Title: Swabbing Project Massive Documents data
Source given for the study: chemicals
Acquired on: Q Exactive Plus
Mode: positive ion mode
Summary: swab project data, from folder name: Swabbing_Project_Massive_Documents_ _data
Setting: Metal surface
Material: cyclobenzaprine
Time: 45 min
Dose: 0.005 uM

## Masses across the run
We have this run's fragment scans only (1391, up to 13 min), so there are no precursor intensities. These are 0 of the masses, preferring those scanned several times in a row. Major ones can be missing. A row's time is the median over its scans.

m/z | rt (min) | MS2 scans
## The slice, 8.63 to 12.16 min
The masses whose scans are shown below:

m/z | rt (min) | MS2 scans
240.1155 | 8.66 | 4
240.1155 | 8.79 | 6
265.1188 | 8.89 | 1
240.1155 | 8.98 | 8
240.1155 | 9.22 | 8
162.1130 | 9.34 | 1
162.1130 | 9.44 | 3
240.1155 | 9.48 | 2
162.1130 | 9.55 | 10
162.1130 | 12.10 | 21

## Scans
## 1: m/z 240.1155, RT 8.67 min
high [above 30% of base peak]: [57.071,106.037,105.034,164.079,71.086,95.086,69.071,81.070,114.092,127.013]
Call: Ion C13H19ClNO+, likely [M+H]+ of C13H18ClNO; structure open. (p = 0.70).
Peak formulas, by exact mass: 114.092: C6H12NO+ | 105.034: C7H5O+ | 95.086: C7H11+ | 81.070: C6H9+ | 71.086: C5H11+ | 69.071: C5H9+ | 57.071: C4H9+
Candidates for C13H18ClNO [M+H]+, with the chance of each: N-(6-chlorohexyl)benzamide, O=C(NCCCCCCCl)c1ccccc1, p=0.10 | not listed, p=0.90

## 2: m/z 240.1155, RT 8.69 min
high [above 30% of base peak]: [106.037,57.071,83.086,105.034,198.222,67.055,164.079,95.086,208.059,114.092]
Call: Best ion formula, uncertain: C13H19ClNO+. A better scan would help confirm this. (p = 0.72).
Peak formulas, by exact mass: 114.092: C6H12NO+ | 105.034: C7H5O+ | 95.086: C7H11+ | 83.086: C6H11+ | 67.055: C5H7+ | 57.071: C4H9+

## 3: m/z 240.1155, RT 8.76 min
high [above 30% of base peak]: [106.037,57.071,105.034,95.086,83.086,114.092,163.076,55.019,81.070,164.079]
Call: Best ion formula, uncertain: C13H19ClNO+. A better scan would help confirm this. (p = 0.72).
Peak formulas, by exact mass: 114.092: C6H12NO+ | 105.034: C7H5O+ | 95.086: C7H11+ | 83.086: C6H11+ | 81.070: C6H9+ | 57.071: C4H9+ | 55.019: C3H3O+

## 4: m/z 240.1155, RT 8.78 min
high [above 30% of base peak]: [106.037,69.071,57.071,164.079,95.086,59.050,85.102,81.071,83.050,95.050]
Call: Best ion formula, uncertain: C13H19ClNO+. A better scan would help confirm this. (p = 0.72).
Peak formulas, by exact mass: 95.086: C7H11+ | 95.050: C6H7O+ | 85.102: C6H13+ | 83.050: C5H7O+ | 81.071: C6H9+ | 69.071: C5H9+ | 59.050: C3H7O+ | 57.071: C4H9+

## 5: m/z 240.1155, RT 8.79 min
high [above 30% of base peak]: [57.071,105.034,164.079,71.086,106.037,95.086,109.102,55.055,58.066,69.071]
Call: Best ion formula, uncertain: C13H19ClNO+. (p = 0.55).
Peak formulas, by exact mass: 109.102: C8H13+ | 105.034: C7H5O+ | 95.086: C7H11+ | 71.086: C5H11+ | 69.071: C5H9+ | 58.066: C3H8N+ | 57.071: C4H9+ | 55.055: C4H7+

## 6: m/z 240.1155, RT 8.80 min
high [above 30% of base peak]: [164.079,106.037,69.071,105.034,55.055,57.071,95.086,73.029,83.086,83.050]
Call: Best ion formula, uncertain: C13H19ClNO+. A better scan would help confirm this. (p = 0.71).
Peak formulas, by exact mass: 105.034: C7H5O+ | 95.086: C7H11+ | 83.086: C6H11+ | 83.050: C5H7O+ | 69.071: C5H9+ | 57.071: C4H9+ | 55.055: C4H7+

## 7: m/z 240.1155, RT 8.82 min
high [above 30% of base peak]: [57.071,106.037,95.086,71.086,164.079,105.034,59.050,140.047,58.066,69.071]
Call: Best ion formula, uncertain: C13H19ClNO+. A better scan would help confirm this. (p = 0.72).
Peak formulas, by exact mass: 105.034: C7H5O+ | 95.086: C7H11+ | 71.086: C5H11+ | 69.071: C5H9+ | 59.050: C3H7O+ | 58.066: C3H8N+ | 57.071: C4H9+

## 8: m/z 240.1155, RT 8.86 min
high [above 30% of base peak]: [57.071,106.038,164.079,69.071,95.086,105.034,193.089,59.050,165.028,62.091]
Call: Best ion formula, uncertain: C13H19ClNO+. A better scan would help confirm this. (p = 0.72).
Peak formulas, by exact mass: 105.034: C7H5O+ | 95.086: C7H11+ | 69.071: C5H9+ | 59.050: C3H7O+ | 57.071: C4H9+

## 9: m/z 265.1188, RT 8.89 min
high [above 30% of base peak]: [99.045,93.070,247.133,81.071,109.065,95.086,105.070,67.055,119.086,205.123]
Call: Best ion formula, uncertain: C13H17N2O4+. This spectrum alone may not be enough to confirm it. (p = 0.70).
Peak formulas, by exact mass: 119.086: C9H11+ | 109.065: C7H9O+ | 105.070: C8H9+ | 99.045: C5H7O2+ | 95.086: C7H11+ | 93.070: C7H9+ | 81.071: C6H9+ | 67.055: C5H7+

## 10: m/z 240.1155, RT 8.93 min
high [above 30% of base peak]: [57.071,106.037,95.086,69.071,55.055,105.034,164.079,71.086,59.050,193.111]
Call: Best ion formula, uncertain: C13H19ClNO+. (p = 0.61).
Peak formulas, by exact mass: 105.034: C7H5O+ | 95.086: C7H11+ | 71.086: C5H11+ | 69.071: C5H9+ | 59.050: C3H7O+ | 57.071: C4H9+ | 55.055: C4H7+

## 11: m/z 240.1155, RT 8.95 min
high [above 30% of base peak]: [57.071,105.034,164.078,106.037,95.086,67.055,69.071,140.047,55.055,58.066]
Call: Best ion formula, uncertain: C13H19ClNO+. A better scan would help confirm this. (p = 0.72).
Peak formulas, by exact mass: 105.034: C7H5O+ | 95.086: C7H11+ | 69.071: C5H9+ | 67.055: C5H7+ | 58.066: C3H8N+ | 57.071: C4H9+ | 55.055: C4H7+

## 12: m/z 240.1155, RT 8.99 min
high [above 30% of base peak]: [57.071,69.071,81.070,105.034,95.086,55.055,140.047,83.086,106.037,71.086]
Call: Best ion formula, uncertain: C13H19ClNO+. (p = 0.61).
Peak formulas, by exact mass: 105.034: C7H5O+ | 95.086: C7H11+ | 83.086: C6H11+ | 81.070: C6H9+ | 71.086: C5H11+ | 69.071: C5H9+ | 57.071: C4H9+ | 55.055: C4H7+

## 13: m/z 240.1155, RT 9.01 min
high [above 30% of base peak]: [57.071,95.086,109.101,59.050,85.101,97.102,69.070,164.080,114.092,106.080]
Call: Best ion formula, uncertain: C13H19ClNO+. A better scan would help confirm this. (p = 0.72).
Peak formulas, by exact mass: 114.092: C6H12NO+ | 109.101: C8H13+ | 97.102: C7H13+ | 95.086: C7H11+ | 85.101: C6H13+ | 69.070: C5H9+ | 59.050: C3H7O+ | 57.071: C4H9+

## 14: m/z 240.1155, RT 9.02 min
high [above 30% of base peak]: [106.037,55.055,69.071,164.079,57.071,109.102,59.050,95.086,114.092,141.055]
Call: Best ion formula, uncertain: C13H19ClNO+. A better scan would help confirm this. (p = 0.72).
Peak formulas, by exact mass: 114.092: C6H12NO+ | 109.102: C8H13+ | 95.086: C7H11+ | 69.071: C5H9+ | 59.050: C3H7O+ | 57.071: C4H9+ | 55.055: C4H7+

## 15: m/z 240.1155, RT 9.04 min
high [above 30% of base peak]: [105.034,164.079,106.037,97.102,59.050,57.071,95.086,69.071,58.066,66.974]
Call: Best ion formula, uncertain: C13H19ClNO+. A better scan would help confirm this. (p = 0.72).
Peak formulas, by exact mass: 105.034: C7H5O+ | 97.102: C7H13+ | 95.086: C7H11+ | 69.071: C5H9+ | 59.050: C3H7O+ | 58.066: C3H8N+ | 57.071: C4H9+

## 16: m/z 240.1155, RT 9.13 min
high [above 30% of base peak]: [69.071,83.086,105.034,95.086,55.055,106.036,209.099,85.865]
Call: Best ion formula, uncertain: C13H19ClNO+. (p = 0.59).
Peak formulas, by exact mass: 105.034: C7H5O+ | 95.086: C7H11+ | 83.086: C6H11+ | 69.071: C5H9+ | 55.055: C4H7+
Candidates for C13H18ClNO [M+H]+, with the chance of each: N-(6-chlorohexyl)benzamide, O=C(NCCCCCCCl)c1ccccc1, p=0.15 | not listed, p=0.85

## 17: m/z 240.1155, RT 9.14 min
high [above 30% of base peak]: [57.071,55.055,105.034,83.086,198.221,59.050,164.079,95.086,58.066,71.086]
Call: Best ion formula, uncertain: C13H19ClNO+. A better scan would help confirm this. (p = 0.74).
Peak formulas, by exact mass: 105.034: C7H5O+ | 95.086: C7H11+ | 83.086: C6H11+ | 71.086: C5H11+ | 59.050: C3H7O+ | 58.066: C3H8N+ | 57.071: C4H9+ | 55.055: C4H7+

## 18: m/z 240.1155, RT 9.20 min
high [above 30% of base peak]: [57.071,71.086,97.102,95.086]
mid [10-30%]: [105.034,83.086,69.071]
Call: Best ion formula, uncertain: C13H19ClNO+. (p = 0.80).
Peak formulas, by exact mass: 105.034: C7H5O+ | 97.102: C7H13+ | 95.086: C7H11+ | 83.086: C6H11+ | 71.086: C5H11+ | 69.071: C5H9+ | 57.071: C4H9+

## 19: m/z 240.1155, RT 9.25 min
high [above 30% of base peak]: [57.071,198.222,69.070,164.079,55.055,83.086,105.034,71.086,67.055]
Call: Best ion formula, uncertain: C13H19ClNO+. (p = 0.62).
Peak formulas, by exact mass: 105.034: C7H5O+ | 83.086: C6H11+ | 71.086: C5H11+ | 69.070: C5H9+ | 67.055: C5H7+ | 57.071: C4H9+ | 55.055: C4H7+

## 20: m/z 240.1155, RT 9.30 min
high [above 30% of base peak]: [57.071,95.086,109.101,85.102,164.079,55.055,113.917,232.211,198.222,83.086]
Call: Best ion formula, uncertain: C13H19ClNO+. (p = 0.80).
Peak formulas, by exact mass: 109.101: C8H13+ | 95.086: C7H11+ | 85.102: C6H13+ | 83.086: C6H11+ | 57.071: C4H9+ | 55.055: C4H7+

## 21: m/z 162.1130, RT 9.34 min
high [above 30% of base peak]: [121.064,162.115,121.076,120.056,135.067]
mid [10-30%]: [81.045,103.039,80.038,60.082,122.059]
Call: Ion formula C7H16NO3+; adduct and structure open.

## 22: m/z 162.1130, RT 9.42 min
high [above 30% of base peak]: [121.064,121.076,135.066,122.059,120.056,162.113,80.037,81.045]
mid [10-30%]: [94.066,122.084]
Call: Ion formula C7H16NO3+; adduct and structure open. Some main peaks are unassigned, so the spectrum may be mixed.

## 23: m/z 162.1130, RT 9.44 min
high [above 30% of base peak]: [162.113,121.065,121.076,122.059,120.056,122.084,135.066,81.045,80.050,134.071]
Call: Ion formula C7H16NO3+; adduct and structure open. A better scan would help confirm this.

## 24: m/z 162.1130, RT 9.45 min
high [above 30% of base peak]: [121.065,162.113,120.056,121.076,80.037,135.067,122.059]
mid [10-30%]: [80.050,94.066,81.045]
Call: Ion formula C7H16NO3+; adduct and structure open. A better scan would help confirm this. Some main peaks are unassigned, so the spectrum may be mixed.

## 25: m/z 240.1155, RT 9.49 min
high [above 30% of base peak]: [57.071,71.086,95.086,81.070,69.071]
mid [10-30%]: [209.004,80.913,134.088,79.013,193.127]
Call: Best ion formula, uncertain: C13H19ClNO+. (p = 0.61).
Peak formulas, by exact mass: 95.086: C7H11+ | 81.070: C6H9+ | 71.086: C5H11+ | 69.071: C5H9+ | 57.071: C4H9+

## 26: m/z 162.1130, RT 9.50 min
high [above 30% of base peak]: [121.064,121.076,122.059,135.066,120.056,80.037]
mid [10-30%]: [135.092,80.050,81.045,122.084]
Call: Ion formula C7H16NO3+; adduct and structure open. A better scan would help confirm this. Some main peaks are unassigned, so the spectrum may be mixed.

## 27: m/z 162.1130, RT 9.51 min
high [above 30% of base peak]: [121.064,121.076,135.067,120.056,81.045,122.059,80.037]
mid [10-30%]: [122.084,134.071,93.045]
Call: Ion formula C7H16NO3+; adduct and structure open. Some main peaks are unassigned, so the spectrum may be mixed.

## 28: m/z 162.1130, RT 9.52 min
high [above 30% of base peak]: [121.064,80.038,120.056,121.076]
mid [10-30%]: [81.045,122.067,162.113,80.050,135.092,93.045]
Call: Ion formula C7H16NO3+; adduct and structure open. A better scan would help confirm this. Some main peaks are unassigned, so the spectrum may be mixed.

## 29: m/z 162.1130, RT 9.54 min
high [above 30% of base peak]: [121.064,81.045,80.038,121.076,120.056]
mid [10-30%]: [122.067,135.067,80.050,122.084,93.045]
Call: Ion formula C7H16NO3+; adduct and structure open. A better scan would help confirm this. Some main peaks are unassigned, so the spectrum may be mixed.

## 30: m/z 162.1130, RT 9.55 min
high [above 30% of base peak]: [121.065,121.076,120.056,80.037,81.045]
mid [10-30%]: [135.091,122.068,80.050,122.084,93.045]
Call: Ion formula C7H16NO3+; adduct and structure open. A better scan would help confirm this. Some main peaks are unassigned, so the spectrum may be mixed.

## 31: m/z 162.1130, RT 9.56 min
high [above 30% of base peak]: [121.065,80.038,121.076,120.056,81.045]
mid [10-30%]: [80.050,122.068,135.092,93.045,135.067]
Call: Ion formula C7H16NO3+; adduct and structure open. A better scan would help confirm this. Some main peaks are unassigned, so the spectrum may be mixed.

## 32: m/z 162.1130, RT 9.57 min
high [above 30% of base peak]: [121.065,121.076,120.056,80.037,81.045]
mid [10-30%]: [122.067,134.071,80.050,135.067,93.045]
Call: Ion formula C7H16NO3+; adduct and structure open. A better scan would help confirm this. Some main peaks are unassigned, so the spectrum may be mixed.

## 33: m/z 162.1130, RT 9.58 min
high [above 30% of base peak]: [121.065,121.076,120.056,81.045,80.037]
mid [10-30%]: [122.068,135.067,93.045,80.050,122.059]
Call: Ion formula C7H16NO3+; adduct and structure open. A better scan would help confirm this. Some main peaks are unassigned, so the spectrum may be mixed.

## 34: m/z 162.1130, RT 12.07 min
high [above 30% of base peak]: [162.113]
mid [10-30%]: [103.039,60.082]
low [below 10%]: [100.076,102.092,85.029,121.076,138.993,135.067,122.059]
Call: Ion formula C7H16NO3+; adduct and structure open. (p = 0.99).
Peak formulas, by exact mass: 162.113: precursor | 103.039: C4H7O3+ loss of C3H9N | 102.092: C5H12NO+ loss of C2H4O2 | 100.076: C5H10NO+ loss of C2H6O2 | 85.029: C4H5O2+ | 60.082: C3H10N+

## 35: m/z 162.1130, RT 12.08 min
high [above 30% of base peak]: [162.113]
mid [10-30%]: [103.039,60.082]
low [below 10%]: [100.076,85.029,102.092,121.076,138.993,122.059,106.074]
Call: Ion formula C7H16NO3+; adduct and structure open. (p = 1.00).
Peak formulas, by exact mass: 162.113: precursor | 103.039: C4H7O3+ loss of C3H9N | 102.092: C5H12NO+ loss of C2H4O2 | 100.076: C5H10NO+ loss of C2H6O2 | 85.029: C4H5O2+ | 60.082: C3H10N+

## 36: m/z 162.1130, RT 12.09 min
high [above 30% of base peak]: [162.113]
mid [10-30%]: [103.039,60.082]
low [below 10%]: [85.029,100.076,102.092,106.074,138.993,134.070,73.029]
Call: Ion formula C7H16NO3+; adduct and structure open. (p = 1.00).
Peak formulas, by exact mass: 162.113: precursor | 103.039: C4H7O3+ loss of C3H9N | 102.092: C5H12NO+ loss of C2H4O2 | 100.076: C5H10NO+ loss of C2H6O2 | 85.029: C4H5O2+ | 73.029: C3H5O2+ loss of C4H11NO | 60.082: C3H10N+

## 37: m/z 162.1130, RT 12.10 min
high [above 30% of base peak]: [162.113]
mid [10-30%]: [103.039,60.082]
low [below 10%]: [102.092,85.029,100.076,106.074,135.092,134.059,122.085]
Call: Ion formula C7H16NO3+; adduct and structure open. (p = 1.00).
Peak formulas, by exact mass: 162.113: precursor | 103.039: C4H7O3+ loss of C3H9N | 102.092: C5H12NO+ loss of C2H4O2 | 100.076: C5H10NO+ loss of C2H6O2 | 85.029: C4H5O2+ | 60.082: C3H10N+

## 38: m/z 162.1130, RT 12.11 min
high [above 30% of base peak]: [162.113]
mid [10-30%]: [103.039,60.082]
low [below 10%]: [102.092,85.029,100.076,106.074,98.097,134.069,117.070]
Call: Ion formula C7H16NO3+; adduct and structure open. (p = 1.00).
Peak formulas, by exact mass: 162.113: precursor | 103.039: C4H7O3+ loss of C3H9N | 102.092: C5H12NO+ loss of C2H4O2 | 100.076: C5H10NO+ loss of C2H6O2 | 98.097: C6H12N+ loss of CH2O2 + H2O | 85.029: C4H5O2+ | 60.082: C3H10N+

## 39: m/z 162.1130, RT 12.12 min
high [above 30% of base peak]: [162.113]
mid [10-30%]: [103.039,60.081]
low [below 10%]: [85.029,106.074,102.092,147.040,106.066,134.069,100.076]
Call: Ion formula C7H16NO3+; adduct and structure open. (p = 1.00).
Peak formulas, by exact mass: 162.113: precursor | 103.039: C4H7O3+ loss of C3H9N | 102.092: C5H12NO+ loss of C2H4O2 | 100.076: C5H10NO+ loss of C2H6O2 | 85.029: C4H5O2+ | 60.081: C3H10N+

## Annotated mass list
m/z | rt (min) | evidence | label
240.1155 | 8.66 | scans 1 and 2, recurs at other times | probably C13H18ClNO [M+H]+ (perhaps background, or a peak's tail)
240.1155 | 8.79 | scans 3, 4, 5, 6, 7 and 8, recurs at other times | tentatively C13H19ClNO+ (perhaps background, or a peak's tail)
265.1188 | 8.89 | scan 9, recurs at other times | tentatively C13H17N2O4+ (perhaps background, or a peak's tail)
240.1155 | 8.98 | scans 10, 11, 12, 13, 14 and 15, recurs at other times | tentatively C13H19ClNO+ (perhaps background, or a peak's tail)
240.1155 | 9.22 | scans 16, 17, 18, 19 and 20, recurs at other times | tentatively C13H19ClNO+ (perhaps background, or a peak's tail)
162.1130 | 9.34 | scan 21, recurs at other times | probably C7H16NO3+ (perhaps background, or a peak's tail)
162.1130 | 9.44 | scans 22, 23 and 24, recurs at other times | probably C7H16NO3+ (the spectrum may be mixed) (perhaps background, or a peak's tail)
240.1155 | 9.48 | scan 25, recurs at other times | tentatively C13H19ClNO+ (perhaps background, or a peak's tail)
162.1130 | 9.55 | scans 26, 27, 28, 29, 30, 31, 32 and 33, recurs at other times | probably C7H16NO3+ (the spectrum may be mixed) (perhaps background, or a peak's tail)
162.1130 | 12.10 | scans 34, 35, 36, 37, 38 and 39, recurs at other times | C7H16NO3+ (perhaps background, or a peak's tail)